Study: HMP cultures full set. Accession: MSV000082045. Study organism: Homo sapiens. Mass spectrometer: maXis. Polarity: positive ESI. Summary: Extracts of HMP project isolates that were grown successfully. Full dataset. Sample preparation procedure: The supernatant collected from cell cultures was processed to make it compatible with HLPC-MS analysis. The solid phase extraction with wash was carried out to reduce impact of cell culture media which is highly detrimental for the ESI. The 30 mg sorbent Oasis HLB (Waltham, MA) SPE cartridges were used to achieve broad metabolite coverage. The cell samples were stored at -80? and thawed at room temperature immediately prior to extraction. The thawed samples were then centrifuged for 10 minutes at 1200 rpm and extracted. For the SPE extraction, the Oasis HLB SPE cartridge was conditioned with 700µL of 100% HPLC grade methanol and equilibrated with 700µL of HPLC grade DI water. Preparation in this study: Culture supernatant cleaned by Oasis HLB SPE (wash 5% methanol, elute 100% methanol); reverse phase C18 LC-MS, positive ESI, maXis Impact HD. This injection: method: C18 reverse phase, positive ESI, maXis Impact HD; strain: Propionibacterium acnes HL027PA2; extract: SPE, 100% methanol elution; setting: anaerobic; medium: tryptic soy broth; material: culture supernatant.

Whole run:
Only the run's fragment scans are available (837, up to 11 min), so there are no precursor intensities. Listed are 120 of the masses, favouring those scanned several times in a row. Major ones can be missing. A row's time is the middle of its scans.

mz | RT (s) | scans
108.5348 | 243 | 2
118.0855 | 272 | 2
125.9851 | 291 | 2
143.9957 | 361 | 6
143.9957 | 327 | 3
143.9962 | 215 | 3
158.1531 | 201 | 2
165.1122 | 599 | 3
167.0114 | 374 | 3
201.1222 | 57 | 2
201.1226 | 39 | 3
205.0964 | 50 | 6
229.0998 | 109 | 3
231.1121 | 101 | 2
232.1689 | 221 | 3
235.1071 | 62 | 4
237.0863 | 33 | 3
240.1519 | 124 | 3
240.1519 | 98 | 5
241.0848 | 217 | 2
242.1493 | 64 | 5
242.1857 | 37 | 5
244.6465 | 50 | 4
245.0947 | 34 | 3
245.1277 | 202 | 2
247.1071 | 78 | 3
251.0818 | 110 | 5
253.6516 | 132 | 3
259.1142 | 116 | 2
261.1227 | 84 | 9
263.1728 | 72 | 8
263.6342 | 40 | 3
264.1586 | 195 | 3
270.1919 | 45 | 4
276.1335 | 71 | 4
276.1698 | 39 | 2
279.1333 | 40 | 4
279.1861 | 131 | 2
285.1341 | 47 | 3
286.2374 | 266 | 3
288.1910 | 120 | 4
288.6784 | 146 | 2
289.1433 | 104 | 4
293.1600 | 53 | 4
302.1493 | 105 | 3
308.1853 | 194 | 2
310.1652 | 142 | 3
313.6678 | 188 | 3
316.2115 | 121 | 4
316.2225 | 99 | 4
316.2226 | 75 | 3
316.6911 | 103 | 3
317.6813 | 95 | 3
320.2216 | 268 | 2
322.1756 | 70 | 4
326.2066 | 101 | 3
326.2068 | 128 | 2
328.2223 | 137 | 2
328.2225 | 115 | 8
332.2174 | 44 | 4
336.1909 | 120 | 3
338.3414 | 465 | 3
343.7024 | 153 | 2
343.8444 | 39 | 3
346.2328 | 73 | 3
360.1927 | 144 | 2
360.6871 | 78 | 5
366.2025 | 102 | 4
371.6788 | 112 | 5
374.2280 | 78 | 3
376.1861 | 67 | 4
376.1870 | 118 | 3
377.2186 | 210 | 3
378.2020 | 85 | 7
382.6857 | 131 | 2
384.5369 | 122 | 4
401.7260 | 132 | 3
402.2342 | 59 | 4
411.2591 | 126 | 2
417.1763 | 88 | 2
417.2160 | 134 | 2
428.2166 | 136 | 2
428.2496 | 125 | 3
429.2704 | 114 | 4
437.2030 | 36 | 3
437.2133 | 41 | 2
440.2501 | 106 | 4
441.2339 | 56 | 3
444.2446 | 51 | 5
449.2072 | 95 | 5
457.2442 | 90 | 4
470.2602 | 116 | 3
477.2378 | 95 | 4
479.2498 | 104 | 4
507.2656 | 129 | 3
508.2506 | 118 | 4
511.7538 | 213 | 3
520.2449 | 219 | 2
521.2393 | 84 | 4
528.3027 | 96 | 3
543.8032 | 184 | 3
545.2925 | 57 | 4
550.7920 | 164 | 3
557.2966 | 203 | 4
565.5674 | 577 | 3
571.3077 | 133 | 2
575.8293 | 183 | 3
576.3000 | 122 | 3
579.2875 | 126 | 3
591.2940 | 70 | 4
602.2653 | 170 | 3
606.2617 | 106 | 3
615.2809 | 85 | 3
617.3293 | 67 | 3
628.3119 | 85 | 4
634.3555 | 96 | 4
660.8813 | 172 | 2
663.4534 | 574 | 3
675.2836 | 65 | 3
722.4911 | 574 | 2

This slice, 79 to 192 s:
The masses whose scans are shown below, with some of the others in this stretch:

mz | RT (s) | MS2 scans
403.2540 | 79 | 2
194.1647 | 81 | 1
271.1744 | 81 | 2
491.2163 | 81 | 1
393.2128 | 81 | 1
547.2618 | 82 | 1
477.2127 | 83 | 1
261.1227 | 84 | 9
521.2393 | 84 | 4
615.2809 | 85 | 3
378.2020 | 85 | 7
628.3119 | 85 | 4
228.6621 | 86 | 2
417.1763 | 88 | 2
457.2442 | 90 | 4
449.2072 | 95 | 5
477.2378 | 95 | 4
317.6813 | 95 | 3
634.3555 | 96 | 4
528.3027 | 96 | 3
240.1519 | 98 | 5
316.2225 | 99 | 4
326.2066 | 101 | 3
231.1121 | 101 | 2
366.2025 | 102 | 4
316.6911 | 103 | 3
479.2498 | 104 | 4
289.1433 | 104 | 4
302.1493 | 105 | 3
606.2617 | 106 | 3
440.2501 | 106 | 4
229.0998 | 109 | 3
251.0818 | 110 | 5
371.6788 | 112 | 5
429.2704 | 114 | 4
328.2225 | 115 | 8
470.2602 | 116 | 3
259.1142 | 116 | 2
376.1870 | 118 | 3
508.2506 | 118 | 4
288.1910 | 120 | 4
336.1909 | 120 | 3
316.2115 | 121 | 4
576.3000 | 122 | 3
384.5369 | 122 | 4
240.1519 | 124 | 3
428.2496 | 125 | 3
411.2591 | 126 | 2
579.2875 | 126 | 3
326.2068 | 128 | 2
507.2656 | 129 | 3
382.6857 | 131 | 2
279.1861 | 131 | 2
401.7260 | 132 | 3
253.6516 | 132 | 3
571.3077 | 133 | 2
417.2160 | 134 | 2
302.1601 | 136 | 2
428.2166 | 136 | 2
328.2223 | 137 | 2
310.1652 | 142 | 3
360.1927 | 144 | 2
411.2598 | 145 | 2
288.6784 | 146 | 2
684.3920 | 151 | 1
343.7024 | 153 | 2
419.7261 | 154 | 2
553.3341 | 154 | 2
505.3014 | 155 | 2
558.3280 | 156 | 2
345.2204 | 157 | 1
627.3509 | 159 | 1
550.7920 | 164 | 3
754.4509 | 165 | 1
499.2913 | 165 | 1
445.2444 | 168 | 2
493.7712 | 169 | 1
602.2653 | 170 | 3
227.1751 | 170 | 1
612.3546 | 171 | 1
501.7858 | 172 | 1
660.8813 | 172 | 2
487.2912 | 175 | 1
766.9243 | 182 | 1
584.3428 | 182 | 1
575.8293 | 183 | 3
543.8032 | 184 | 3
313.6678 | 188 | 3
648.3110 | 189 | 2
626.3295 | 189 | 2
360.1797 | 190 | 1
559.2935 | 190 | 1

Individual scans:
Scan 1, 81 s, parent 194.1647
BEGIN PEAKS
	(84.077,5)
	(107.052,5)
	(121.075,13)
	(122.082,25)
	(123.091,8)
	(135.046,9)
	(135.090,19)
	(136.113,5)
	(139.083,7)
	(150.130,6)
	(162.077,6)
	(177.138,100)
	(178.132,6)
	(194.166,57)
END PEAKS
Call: Losses from the precursor: NH3 to 177.138, C3H9N to 135.090. Candidate ion formulas, none certain: C11H20N3+ 0.91. The first would be C11H19N3 as [M+H]+. If C11H20N3+: peaks explained: 178.132 C10H16N3+, 177.138 C11H17N2+, 135.090 C8H11N2+, 123.091 C7H11N2+, 121.075 C7H9N2+. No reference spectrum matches.

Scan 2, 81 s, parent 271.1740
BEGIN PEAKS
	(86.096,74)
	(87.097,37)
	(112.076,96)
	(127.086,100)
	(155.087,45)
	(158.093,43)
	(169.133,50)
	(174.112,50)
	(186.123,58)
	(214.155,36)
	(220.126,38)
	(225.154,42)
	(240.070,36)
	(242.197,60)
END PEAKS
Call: Small ions: 86.096 C5H12N+. Often a marker: 86.096 (leucine or isoleucine immonium); isomers are possible. No formula scored well. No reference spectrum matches.

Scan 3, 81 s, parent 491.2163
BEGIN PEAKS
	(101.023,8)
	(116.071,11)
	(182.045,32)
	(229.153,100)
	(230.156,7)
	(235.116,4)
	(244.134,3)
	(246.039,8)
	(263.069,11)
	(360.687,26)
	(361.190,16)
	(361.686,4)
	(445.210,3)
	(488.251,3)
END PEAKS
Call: C20H35N4O8S+; most likely C20H34N4O8S as [M+H]+. No structure assigned. Confidence 0.78.
Annotated peaks: 101.023 C4H5O3+; 116.071 C5H10NO2+; 182.045 C8H8NO4+; 229.153 C11H21N2O3+; 361.190 C15H29N4O4S+

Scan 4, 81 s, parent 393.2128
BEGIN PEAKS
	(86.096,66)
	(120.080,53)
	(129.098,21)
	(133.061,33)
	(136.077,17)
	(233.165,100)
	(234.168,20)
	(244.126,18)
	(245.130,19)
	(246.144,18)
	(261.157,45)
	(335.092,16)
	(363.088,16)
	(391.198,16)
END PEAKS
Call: Best ion formula, uncertain: C19H29N4O5+. Confidence 0.81.
Ranked candidates for C19H28N4O5 [M+H]+: Phe-Ile-Asn, CCC(C)C(NC(=O)C(N)Cc1ccccc1)C(=O)NC(CC(N)=O)C(=O)O, p=0.14; Leu-Phe-Asn, CC(C)CC(N)C(=O)NC(Cc1ccccc1)C(=O)NC(CC(N)=O)C(=O)O, p=0.13; Phe-Leu-Asn, CC(C)CC(NC(=O)C(N)Cc1ccccc1)C(=O)NC(CC(N)=O)C(=O)O, p=0.07; CCC(C)C(NC(=O)C(N)Cc1ccccc1)C(=O)NC(CC(=O)O)C(N)=O (in silico), p=0.03; something else, p=0.63
Annotated peaks: 86.096 C5H12N+; 120.080 C8H10N+; 133.061 C4H9N2O3+; 233.165 C14H21N2O+; 244.126 C10H18N3O4+; 246.144 C10H20N3O4+; 261.157 C15H21N2O2+

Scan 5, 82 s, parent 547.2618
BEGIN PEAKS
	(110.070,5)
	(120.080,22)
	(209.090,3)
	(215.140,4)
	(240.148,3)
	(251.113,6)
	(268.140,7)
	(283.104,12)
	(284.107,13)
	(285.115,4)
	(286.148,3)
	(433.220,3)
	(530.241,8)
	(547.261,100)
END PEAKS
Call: C24H35N8O7+; most likely C24H34N8O7 as [M+H]+. No structure assigned. Confidence 0.87. Likely class: Polypeptides. A better scan would help confirm this.
Ranked candidates for C24H34N8O7 [M+H]+: N=C(N)NCCCC(NC(=O)C1CCC(=O)N1)C(=O)NC(Cc1ccccc1)C(=O)NC(CC(N)=O)C(=O)O (in silico), p=0.14; something else, p=0.86
Annotated peaks: 110.070 C5H8N3+; 120.080 C8H10N+; 215.140 C13H17N3+•; 240.148 C15H18N3+; 251.113 C11H15N4O3+; 285.115 C6H17N6O7+; 286.148 C11H20N5O4+; 547.261 C24H35N8O7+ precursor

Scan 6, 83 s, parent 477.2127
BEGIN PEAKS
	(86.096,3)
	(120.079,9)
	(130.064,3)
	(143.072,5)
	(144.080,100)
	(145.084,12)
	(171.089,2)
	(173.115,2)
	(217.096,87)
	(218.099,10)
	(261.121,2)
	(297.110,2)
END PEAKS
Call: Best ion formula, uncertain: C26H29N4O5+. Confidence 0.67.
Annotated peaks: 120.079 C8H10N+; 144.080 C10H10N+; 217.096 C12H13N2O2+

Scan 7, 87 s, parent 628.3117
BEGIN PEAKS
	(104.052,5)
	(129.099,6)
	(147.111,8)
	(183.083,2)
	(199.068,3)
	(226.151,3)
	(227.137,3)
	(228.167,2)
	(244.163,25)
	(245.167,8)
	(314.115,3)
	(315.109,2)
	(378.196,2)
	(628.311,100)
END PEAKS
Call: C27H46N7O8S+; most likely C27H45N7O8S as [M+H]+. No structure assigned. Confidence 0.90. Likely class: Polypeptides. A better scan would help confirm this.
Ranked candidates for C27H45N7O8S [M+H]+: CSCCC(NC(=O)C(C)NC(=O)C1CCC(=O)N1)C(=O)NC(C)C(=O)N1CCCC1C(=O)NC(CCCCN)C(=O)O (in silico), p=0.18; something else, p=0.82
Annotated peaks: 104.052 C4H10NS+; 226.151 C6H20N5O4+; 227.137 C11H19N2O3+; 628.311 C27H46N7O8S+ precursor

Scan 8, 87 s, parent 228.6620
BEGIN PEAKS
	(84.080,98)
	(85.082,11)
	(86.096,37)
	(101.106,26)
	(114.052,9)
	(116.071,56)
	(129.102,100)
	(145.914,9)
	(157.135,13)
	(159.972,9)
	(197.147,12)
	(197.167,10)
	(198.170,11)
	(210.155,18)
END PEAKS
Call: No formula scored well. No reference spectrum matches.

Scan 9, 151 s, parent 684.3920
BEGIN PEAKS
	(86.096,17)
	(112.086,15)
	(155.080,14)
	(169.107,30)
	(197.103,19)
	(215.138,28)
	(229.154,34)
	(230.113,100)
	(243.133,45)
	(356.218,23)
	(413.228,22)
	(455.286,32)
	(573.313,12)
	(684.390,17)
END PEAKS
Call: C31H54N7O10+; most likely C31H53N7O10 as [M+H]+. No structure assigned. Confidence 0.87. Likely class: Carboxylic acids and derivatives. A better scan would help confirm this.
Annotated peaks: 86.096 C5H12N+; 112.086 C5H10N3+; 155.080 C7H11N2O2+; 169.107 C7H13N4O+; 197.103 C8H13N4O2+; 215.138 C10H19N2O3+; 229.154 C11H21N2O3+; 684.390 C31H54N7O10+ precursor

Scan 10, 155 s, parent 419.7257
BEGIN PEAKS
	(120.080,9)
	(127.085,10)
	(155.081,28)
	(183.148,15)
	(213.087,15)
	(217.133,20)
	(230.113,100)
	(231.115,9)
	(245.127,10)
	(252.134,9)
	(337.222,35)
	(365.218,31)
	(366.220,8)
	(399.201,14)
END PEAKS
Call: Small ions: 120.080 C8H10N+. No formula scored well. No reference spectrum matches.

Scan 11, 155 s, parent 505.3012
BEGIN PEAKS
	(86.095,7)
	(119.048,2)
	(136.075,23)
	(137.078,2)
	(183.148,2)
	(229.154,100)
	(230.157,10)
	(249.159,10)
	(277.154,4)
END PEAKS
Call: Tentatively CCC(C)C(NC(=O)C1CCCN1C(=O)C(NC(=O)C(N)Cc1ccc(O)cc1)C(C)CC)C(=O)O or a related isomer (C26H40N4O6, [M+H]+). Confidence 0.53. Likely class: Polypeptides.
Ranked candidates for C26H40N4O6 [M+H]+: CCC(C)C(NC(=O)C1CCCN1C(=O)C(NC(=O)C(N)Cc1ccc(O)cc1)C(C)CC)C(=O)O, p=0.38; CCC(C)C(NC(=O)C1CCCN1C(=O)C(CC(C)C)NC(=O)C(N)Cc1ccc(O)cc1)C(=O)O (in silico), p=0.03; CCC(C)C(NC(=O)C(N)Cc1ccc(O)cc1)C(=O)N1CCCC1C(=O)NC(CC(C)C)C(=O)O (in silico), p=0.03; something else, p=0.56
Annotated peaks: 86.095 C5H12N+; 136.075 C8H10NO+; 229.154 C11H21N2O3+; 249.159 C14H21N2O2+

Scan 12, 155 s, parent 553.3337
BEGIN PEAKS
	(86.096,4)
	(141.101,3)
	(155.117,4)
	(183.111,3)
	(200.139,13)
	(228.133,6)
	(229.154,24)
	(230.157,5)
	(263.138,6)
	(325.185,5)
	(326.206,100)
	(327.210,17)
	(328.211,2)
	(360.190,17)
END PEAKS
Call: Tentatively CCC(C)C(NC(=O)C(N)CC(N)=O)C(=O)N1CCCC1C(=O)N1CCCC1C(=O)NC(CC(C)C)C(=O)O or a related isomer (C26H44N6O7, [M+H]+). Confidence 0.52. Likely class: Polypeptides.
Ranked candidates for C26H44N6O7 [M+H]+: CCC(C)C(NC(=O)C(N)CC(N)=O)C(=O)N1CCCC1C(=O)N1CCCC1C(=O)NC(CC(C)C)C(=O)O, p=0.36; CCC(C)C(NC(=O)C1CCCN1C(=O)C1CCCN1C(=O)C(NC(=O)C(N)CC(N)=O)C(C)CC)C(=O)O (in silico), p=0.05; CC(C)CC(NC(=O)C1CCCN1C(=O)C1CCCN1C(=O)C(NC(=O)C(N)CCC(N)=O)C(C)C)C(=O)O (in silico), p=0.03; something else, p=0.56
Annotated peaks: 200.139 C9H18N3O2+; 228.133 C10H18N3O3+; 229.154 C11H21N2O3+; 263.138 C14H19N2O3+; 325.185 C15H25N4O4+; 326.206 C16H28N3O4+; 360.190 C19H26N3O4+

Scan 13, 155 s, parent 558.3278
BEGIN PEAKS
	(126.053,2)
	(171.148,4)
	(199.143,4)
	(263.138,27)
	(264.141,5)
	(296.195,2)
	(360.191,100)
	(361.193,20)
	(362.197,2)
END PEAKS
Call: Likely CC(C)C(N)C(=O)NC(C(=O)N1CCCC1C(=O)N1CCCC1C(=O)NC(Cc1ccccc1)C(=O)O)C(C)C or a close isomer (C29H43N5O6, [M+H]+). Confidence 0.79. Likely class: Polypeptides.
Annotated peaks: 263.138 C14H19N2O3+; 360.191 C19H26N3O4+

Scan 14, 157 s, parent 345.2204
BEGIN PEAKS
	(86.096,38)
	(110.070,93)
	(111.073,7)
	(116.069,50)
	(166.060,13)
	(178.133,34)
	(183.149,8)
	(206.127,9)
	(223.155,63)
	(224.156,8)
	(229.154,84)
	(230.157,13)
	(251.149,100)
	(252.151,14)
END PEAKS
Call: Likely magnesium adduct ion: MgC13H34N2O5Na+. Confidence 0.51.

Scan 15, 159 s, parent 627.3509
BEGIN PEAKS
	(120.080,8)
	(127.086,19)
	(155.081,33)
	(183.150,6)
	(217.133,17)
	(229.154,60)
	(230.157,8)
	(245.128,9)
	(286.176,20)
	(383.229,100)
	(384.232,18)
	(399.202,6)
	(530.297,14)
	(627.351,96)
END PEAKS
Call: Likely Isoleucine, L-prolyl-phenylalanyl-prolylglycyl-prolyl-, CCC(C)C(NC(=O)C1CCCN1C(=O)CNC(=O)C1CCCN1C(=O)C(Cc1ccccc1)NC(=O)C1CCCN1)C(=O)O or a close isomer (C32H46N6O7, [M+H]+). Confidence 0.71. Likely class: Polypeptides.
Annotated peaks: 120.080 C8H10N+; 127.086 C6H11N2O+; 155.081 C7H11N2O2+; 217.133 C13H17N2O+; 229.154 C11H21N2O3+; 245.128 C14H17N2O2+; 399.202 C21H27N4O4+; 627.351 C32H47N6O7+ precursor

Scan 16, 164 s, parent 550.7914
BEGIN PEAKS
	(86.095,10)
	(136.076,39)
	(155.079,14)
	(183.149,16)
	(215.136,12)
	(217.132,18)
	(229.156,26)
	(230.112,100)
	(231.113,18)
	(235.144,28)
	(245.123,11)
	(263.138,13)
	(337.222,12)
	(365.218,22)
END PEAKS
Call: Small ions: 136.076 C8H10NO+, 86.095 C5H12N+. Often a marker: 136.076 (tyrosine immonium); isomers are possible. No formula scored well. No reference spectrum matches.

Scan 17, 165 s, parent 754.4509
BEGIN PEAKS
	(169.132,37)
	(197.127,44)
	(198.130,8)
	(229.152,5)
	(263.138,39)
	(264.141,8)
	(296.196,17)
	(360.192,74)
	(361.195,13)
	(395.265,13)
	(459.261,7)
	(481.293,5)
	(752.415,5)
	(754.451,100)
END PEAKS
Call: C39H60N7O8+; most likely C39H59N7O8 as [M+H]+. No structure assigned. Confidence 0.83.
Ranked candidates for C39H59N7O8 [M+H]+: CC(C)C(N)C(=O)N1CCCC1C(=O)NC(C(=O)NC(C(=O)N1CCCC1C(=O)N1CCCC1C(=O)NC(Cc1ccccc1)C(=O)O)C(C)C)C(C)C (in silico), p=0.20; something else, p=0.80
Annotated peaks: 169.132 C9H17N2O+; 197.127 C10H17N2O2+; 263.138 C14H19N2O3+; 296.196 C15H26N3O3+; 754.451 C39H60N7O8+ precursor

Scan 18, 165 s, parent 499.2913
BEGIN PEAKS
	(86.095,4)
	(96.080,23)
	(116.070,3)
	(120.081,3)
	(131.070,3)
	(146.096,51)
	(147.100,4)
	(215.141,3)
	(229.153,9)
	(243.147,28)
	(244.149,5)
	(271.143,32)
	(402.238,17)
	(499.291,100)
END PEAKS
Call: C27H39N4O5+; most likely C27H38N4O5 as [M+H]+. No structure assigned. Confidence 0.84.
Annotated peaks: 96.080 C6H10N+; 116.070 C5H10NO2+; 120.081 C8H10N+; 131.070 C6H11O3+; 146.096 C10H12N+; 215.141 C15H19O+; 229.153 C11H21N2O3+; 243.147 C15H19N2O+; 271.143 C16H19N2O2+; 402.238 C22H32N3O4+ loss of C5H7NO

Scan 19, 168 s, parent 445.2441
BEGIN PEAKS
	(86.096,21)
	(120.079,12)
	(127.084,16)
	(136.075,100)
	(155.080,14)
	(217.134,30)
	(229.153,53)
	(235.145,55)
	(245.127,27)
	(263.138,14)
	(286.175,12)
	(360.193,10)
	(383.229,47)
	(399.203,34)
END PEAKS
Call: Small ions: 86.096 C5H12N+. Often a marker: 86.096 (leucine or isoleucine immonium); isomers are possible. Candidate ion formulas, none certain: C23H33N4O5+ 0.11. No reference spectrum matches.

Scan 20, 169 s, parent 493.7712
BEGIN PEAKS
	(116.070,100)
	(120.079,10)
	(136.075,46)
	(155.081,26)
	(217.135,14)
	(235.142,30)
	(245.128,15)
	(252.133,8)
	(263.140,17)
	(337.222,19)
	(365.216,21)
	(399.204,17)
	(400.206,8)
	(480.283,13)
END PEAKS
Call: Small ions: 116.070 C5H10NO2+. No formula scored well. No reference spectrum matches.

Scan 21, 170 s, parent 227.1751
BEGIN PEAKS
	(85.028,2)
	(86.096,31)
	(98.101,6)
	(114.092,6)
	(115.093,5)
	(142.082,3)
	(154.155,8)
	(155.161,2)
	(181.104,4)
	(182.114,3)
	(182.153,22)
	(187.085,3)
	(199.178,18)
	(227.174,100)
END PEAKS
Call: C12H23N2O2+; most likely C12H22N2O2 as [M+H]+. No structure assigned. Confidence 0.71. Likely class: Carboxylic acids and derivatives. A better scan would help confirm this.
Ranked candidates for C12H22N2O2 [M+H]+: Cyclo(L-leucyl-leucyl), CC(C)CC1NC(=O)C(CC(C)C)NC1=O, p=0.40; Cyclo-(Leu-Ile), CCC(C)C1N=C(O)C(CC(C)C)N=C1O, p=0.09; cyclo(L-isoleucyl-isoleucyl), CCC(C)C1NC(=O)C(C(C)CC)NC1=O, p=0.05; something else, p=0.46
Annotated peaks: 85.028 C4H5O2+; 86.096 C5H12N+; 182.153 C11H20NO+ loss of CH3NO; 199.178 C11H23N2O+ loss of CO; 227.174 C12H23N2O2+ precursor

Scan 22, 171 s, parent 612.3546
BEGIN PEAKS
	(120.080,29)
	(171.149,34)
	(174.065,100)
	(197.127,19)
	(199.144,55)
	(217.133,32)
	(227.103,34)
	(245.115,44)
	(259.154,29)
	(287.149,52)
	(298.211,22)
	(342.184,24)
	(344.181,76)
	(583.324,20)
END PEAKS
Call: Small ions: 171.149 C9H19N2O+, 120.080 C8H10N+. Often a marker: 120.080 (phenylalanine immonium); isomers are possible. No formula scored well. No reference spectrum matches.

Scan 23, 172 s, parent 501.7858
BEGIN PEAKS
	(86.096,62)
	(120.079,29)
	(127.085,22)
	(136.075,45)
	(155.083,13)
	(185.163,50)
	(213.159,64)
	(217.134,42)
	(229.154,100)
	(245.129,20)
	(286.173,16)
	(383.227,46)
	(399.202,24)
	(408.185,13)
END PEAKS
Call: Small ions: 86.096 C5H12N+. Often a marker: 86.096 (leucine or isoleucine immonium); isomers are possible. No formula scored well. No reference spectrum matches.

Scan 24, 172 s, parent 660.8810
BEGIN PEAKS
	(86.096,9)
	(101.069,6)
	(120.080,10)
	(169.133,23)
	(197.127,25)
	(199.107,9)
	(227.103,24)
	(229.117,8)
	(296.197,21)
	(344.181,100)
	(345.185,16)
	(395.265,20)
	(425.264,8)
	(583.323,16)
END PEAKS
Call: Small ions: 120.080 C8H10N+, 86.096 C5H12N+. No formula scored well. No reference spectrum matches.

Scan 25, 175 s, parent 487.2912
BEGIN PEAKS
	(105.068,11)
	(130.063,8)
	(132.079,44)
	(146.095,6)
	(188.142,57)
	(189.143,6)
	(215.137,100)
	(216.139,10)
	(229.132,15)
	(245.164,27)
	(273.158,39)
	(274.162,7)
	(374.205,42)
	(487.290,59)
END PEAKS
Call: C26H39N4O5+; most likely C26H38N4O5 as [M+H]+. No structure assigned. Confidence 0.76.
Annotated peaks: 105.068 C8H9+; 132.079 C9H10N+; 146.095 C10H12N+; 188.142 C13H18N+; 215.137 C10H19N2O3+; 229.132 C14H17N2O+; 245.164 C15H21N2O+; 273.158 C16H21N2O2+; 374.205 C20H28N3O4+; 487.290 C26H39N4O5+ precursor

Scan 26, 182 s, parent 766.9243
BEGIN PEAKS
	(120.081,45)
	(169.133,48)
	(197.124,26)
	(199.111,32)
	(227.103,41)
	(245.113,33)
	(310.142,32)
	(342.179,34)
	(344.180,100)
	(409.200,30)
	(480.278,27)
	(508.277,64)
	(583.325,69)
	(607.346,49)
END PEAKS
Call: Small ions: 169.133 C9H17N2O+, 120.081 C8H10N+. Often a marker: 120.081 (phenylalanine immonium); isomers are possible. No formula scored well. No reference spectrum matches.

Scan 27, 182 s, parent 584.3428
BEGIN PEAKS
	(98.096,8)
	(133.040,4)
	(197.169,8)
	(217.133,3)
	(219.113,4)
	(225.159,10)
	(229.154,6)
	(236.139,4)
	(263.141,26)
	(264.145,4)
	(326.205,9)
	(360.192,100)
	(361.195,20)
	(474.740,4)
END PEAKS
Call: C31H46N5O6+; most likely C31H45N5O6 as [M+H]+. No structure assigned. Confidence 0.90. Likely class: Polypeptides.
Annotated peaks: 98.096 C6H12N+; 133.040 C7H5N2O+; 225.159 C12H21N2O2+; 229.154 C11H21N2O3+; 263.141 C19H19O+; 326.205 C16H28N3O4+

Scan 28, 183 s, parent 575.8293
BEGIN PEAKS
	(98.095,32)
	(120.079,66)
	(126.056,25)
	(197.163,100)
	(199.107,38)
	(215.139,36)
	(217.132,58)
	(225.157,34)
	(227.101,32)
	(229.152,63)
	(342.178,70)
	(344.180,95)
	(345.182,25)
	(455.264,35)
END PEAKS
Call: Small ions: 98.095 C6H12N+. No formula scored well. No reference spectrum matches.

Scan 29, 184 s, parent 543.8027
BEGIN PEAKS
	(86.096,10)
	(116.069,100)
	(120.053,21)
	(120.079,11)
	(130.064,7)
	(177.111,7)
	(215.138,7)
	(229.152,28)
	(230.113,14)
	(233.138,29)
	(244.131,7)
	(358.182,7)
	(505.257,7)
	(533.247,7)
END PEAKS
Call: Small ions: 130.064 C9H8N+, 116.069 C5H10NO2+, 86.096 C5H12N+. No formula scored well. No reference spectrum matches.

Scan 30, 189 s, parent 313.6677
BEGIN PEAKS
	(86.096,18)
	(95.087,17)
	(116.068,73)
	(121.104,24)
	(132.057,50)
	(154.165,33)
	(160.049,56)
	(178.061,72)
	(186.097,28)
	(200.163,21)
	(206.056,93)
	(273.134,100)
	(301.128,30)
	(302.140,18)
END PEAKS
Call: Small ions: 86.096 C5H12N+. Often a marker: 86.096 (leucine or isoleucine immonium); isomers are possible. No formula scored well. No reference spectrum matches.

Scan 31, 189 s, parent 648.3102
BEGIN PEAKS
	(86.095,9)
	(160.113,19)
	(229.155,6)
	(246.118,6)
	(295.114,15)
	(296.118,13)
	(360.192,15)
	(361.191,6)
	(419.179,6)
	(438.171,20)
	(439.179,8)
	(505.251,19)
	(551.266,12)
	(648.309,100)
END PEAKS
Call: Best ion formula, uncertain: C31H43N7NaO7+. A better scan would help confirm this. Confidence 0.76.
Annotated peaks: 86.095 C5H12N+; 229.155 C14H22NaO+; 648.309 C31H43N7NaO7+ precursor

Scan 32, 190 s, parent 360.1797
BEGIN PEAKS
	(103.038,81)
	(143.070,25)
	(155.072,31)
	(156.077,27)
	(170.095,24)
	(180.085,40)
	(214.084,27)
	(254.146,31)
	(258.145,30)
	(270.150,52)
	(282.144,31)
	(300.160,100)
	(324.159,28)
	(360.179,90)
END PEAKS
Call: C20H26NO5+; most likely C20H25NO5 as [M+H]+. No structure assigned. Confidence 0.83.
Annotated peaks: 103.038 C4H7O3+; 143.070 C7H11O3+; 155.072 C11H9N+•; 170.095 C12H12N+; 180.085 C6H14NO5+; 214.084 C13H12NO2+; 282.144 C15H22O5+•; 300.160 C18H22NO3+ loss of C2H4O2; 324.159 C20H22NO3+ loss of 2 H2O; 360.179 C20H26NO5+ precursor

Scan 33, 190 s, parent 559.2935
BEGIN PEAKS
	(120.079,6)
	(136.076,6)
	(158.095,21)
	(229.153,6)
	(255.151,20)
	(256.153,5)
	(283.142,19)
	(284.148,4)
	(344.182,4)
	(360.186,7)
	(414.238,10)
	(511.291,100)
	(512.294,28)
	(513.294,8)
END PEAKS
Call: Small ions: 158.095 C11H12N+, 136.076 C8H10NO+. No formula scored well. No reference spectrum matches.

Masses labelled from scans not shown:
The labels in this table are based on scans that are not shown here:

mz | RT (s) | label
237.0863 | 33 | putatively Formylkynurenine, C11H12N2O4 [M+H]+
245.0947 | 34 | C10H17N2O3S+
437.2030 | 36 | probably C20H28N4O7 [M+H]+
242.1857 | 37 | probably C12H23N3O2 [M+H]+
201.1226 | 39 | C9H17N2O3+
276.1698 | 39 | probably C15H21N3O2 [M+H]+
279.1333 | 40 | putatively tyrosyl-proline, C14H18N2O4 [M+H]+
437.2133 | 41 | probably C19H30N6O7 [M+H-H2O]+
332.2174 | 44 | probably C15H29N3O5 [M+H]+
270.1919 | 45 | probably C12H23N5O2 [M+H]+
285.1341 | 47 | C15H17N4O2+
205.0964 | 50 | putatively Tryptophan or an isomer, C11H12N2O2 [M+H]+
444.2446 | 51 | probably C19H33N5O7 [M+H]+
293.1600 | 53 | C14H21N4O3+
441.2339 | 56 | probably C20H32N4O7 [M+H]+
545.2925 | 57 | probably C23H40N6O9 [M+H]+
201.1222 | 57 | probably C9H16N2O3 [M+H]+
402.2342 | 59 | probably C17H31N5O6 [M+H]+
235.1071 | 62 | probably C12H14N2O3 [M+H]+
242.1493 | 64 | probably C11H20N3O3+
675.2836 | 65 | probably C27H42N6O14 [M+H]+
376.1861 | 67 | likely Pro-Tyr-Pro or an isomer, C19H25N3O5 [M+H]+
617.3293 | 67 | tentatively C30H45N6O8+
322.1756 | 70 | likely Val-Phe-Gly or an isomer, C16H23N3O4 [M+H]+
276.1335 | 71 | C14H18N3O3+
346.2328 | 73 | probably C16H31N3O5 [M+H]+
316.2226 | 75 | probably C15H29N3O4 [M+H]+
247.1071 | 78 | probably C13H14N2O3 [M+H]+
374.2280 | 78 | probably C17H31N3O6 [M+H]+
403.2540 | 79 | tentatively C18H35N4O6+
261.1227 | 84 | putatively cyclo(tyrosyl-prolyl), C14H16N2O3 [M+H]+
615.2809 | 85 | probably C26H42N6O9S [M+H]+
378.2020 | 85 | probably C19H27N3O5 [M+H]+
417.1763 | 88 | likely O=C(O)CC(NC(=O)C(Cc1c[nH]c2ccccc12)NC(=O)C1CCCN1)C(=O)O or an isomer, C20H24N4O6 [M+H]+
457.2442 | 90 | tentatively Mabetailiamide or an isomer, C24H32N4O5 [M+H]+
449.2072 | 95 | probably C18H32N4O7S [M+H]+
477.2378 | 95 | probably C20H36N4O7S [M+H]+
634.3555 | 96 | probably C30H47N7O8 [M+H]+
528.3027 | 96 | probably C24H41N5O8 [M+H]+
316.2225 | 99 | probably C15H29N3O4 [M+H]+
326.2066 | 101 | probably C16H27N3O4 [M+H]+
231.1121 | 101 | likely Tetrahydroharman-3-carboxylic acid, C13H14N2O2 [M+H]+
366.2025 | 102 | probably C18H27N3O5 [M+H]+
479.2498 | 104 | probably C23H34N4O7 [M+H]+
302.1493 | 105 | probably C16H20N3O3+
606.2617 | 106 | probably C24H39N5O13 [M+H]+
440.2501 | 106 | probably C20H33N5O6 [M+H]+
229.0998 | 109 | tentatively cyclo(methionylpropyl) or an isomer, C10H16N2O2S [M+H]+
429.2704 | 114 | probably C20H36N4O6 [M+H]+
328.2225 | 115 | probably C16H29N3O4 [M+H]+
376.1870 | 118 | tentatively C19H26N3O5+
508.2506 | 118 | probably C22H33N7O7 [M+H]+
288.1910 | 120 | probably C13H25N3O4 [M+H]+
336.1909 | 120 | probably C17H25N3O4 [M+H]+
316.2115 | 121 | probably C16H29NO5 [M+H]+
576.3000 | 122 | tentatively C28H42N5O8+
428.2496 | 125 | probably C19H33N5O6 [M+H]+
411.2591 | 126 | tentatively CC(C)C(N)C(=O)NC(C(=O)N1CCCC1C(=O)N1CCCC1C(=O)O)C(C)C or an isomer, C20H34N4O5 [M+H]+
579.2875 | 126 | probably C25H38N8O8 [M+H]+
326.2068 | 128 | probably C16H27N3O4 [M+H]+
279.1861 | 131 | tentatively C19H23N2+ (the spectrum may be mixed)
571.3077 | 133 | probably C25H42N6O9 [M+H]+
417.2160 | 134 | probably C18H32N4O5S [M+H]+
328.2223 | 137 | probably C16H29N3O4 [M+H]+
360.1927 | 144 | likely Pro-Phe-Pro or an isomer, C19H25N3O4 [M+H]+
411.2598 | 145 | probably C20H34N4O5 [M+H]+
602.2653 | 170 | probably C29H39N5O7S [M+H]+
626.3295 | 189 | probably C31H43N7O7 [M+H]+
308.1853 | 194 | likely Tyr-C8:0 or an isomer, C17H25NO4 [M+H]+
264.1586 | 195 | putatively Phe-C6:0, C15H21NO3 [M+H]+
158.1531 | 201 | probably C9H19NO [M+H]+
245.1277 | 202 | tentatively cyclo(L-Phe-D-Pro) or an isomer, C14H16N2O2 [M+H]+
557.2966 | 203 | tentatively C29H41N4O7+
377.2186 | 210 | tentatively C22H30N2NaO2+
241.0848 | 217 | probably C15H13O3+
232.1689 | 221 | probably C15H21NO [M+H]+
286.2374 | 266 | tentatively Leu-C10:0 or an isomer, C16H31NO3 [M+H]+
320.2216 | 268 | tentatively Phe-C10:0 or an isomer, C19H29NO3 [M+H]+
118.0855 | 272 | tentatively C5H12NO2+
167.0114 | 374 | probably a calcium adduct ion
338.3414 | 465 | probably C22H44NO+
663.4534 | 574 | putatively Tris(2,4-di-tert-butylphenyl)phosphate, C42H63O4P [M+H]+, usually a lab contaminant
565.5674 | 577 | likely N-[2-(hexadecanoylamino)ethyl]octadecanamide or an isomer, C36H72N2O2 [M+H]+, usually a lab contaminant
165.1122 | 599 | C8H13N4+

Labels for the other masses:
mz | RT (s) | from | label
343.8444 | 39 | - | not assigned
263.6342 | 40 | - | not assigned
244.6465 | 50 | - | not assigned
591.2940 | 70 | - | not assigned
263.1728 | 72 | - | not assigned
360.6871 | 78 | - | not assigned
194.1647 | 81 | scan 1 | not assigned
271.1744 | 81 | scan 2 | not assigned
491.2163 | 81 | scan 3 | probably C20H34N4O8S [M+H]+
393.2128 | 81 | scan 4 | tentatively C19H29N4O5+
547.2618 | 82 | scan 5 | probably C24H34N8O7 [M+H]+
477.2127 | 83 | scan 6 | tentatively C26H29N4O5+
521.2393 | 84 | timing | probably [2M+H]+ of the molecule that gives 261.1227 (putatively cyclo(tyrosyl-prolyl))
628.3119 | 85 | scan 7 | probably C27H45N7O8S [M+H]+
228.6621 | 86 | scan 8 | not assigned
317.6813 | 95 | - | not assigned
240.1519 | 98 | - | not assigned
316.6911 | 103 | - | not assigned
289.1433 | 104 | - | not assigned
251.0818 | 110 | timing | probably [M+Na]+ of the molecule that gives 229.0998 (tentatively cyclo(methionylpropyl) or an isomer)
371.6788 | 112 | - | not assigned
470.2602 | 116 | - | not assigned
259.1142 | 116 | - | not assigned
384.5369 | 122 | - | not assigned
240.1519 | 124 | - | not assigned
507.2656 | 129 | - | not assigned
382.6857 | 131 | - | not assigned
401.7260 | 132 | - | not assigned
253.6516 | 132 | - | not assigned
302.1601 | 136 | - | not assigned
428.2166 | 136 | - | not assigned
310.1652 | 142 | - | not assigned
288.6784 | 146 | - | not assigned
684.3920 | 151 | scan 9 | probably C31H53N7O10 [M+H]+
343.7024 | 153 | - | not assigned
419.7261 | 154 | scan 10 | not assigned
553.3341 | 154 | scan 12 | tentatively CCC(C)C(NC(=O)C(N)CC(N)=O)C(=O)N1CCCC1C(=O)N1CCCC1C(=O)NC(CC(C)C)C(=O)O or an isomer, C26H44N6O7 [M+H]+
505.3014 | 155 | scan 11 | tentatively CCC(C)C(NC(=O)C1CCCN1C(=O)C(NC(=O)C(N)Cc1ccc(O)cc1)C(C)CC)C(=O)O or an isomer, C26H40N4O6 [M+H]+
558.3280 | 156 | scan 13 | likely CC(C)C(N)C(=O)NC(C(=O)N1CCCC1C(=O)N1CCCC1C(=O)NC(Cc1ccccc1)C(=O)O)C(C)C or an isomer, C29H43N5O6 [M+H]+
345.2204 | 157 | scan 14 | probably a magnesium adduct ion
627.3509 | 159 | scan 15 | likely Isoleucine, L-prolyl-phenylalanyl-prolylglycyl-prolyl- or an isomer, C32H46N6O7 [M+H]+
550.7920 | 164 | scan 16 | not assigned
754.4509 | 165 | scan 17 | probably C39H59N7O8 [M+H]+
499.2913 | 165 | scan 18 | probably C27H38N4O5 [M+H]+
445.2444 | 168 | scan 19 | not assigned
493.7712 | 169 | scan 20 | not assigned
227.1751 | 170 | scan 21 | probably C12H22N2O2 [M+H]+
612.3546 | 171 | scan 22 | not assigned
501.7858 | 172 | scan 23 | not assigned
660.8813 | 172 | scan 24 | not assigned
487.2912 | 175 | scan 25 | probably C26H38N4O5 [M+H]+
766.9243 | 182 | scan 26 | not assigned
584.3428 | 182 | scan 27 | probably C31H45N5O6 [M+H]+
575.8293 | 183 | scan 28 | not assigned
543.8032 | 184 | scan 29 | not assigned
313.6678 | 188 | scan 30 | not assigned
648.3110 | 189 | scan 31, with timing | probably [M+Na]+ of the molecule that gives 626.3295 (C31H43N7O7)
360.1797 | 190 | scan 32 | probably C20H25NO5 [M+H]+
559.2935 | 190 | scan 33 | not assigned
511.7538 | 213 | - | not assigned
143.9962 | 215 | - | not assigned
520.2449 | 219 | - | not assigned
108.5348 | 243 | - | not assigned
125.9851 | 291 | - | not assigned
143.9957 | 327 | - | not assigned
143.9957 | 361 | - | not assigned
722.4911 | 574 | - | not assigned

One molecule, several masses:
- At 84 s, 2 masses probably come from one molecule, putatively cyclo(tyrosyl-prolyl) (C14H16N2O3): 261.1227 [M+H]+ and 521.2393 [2M+H]+.
- At 109 s, 2 masses probably come from one molecule, tentatively cyclo(methionylpropyl) or an isomer (C10H16N2O2S): 229.0998 [M+H]+ and 251.0818 [M+Na]+.
- At 189 s, 2 masses probably come from one molecule, C31H43N7O7: 626.3295 [M+H]+ and 648.3110 [M+Na]+.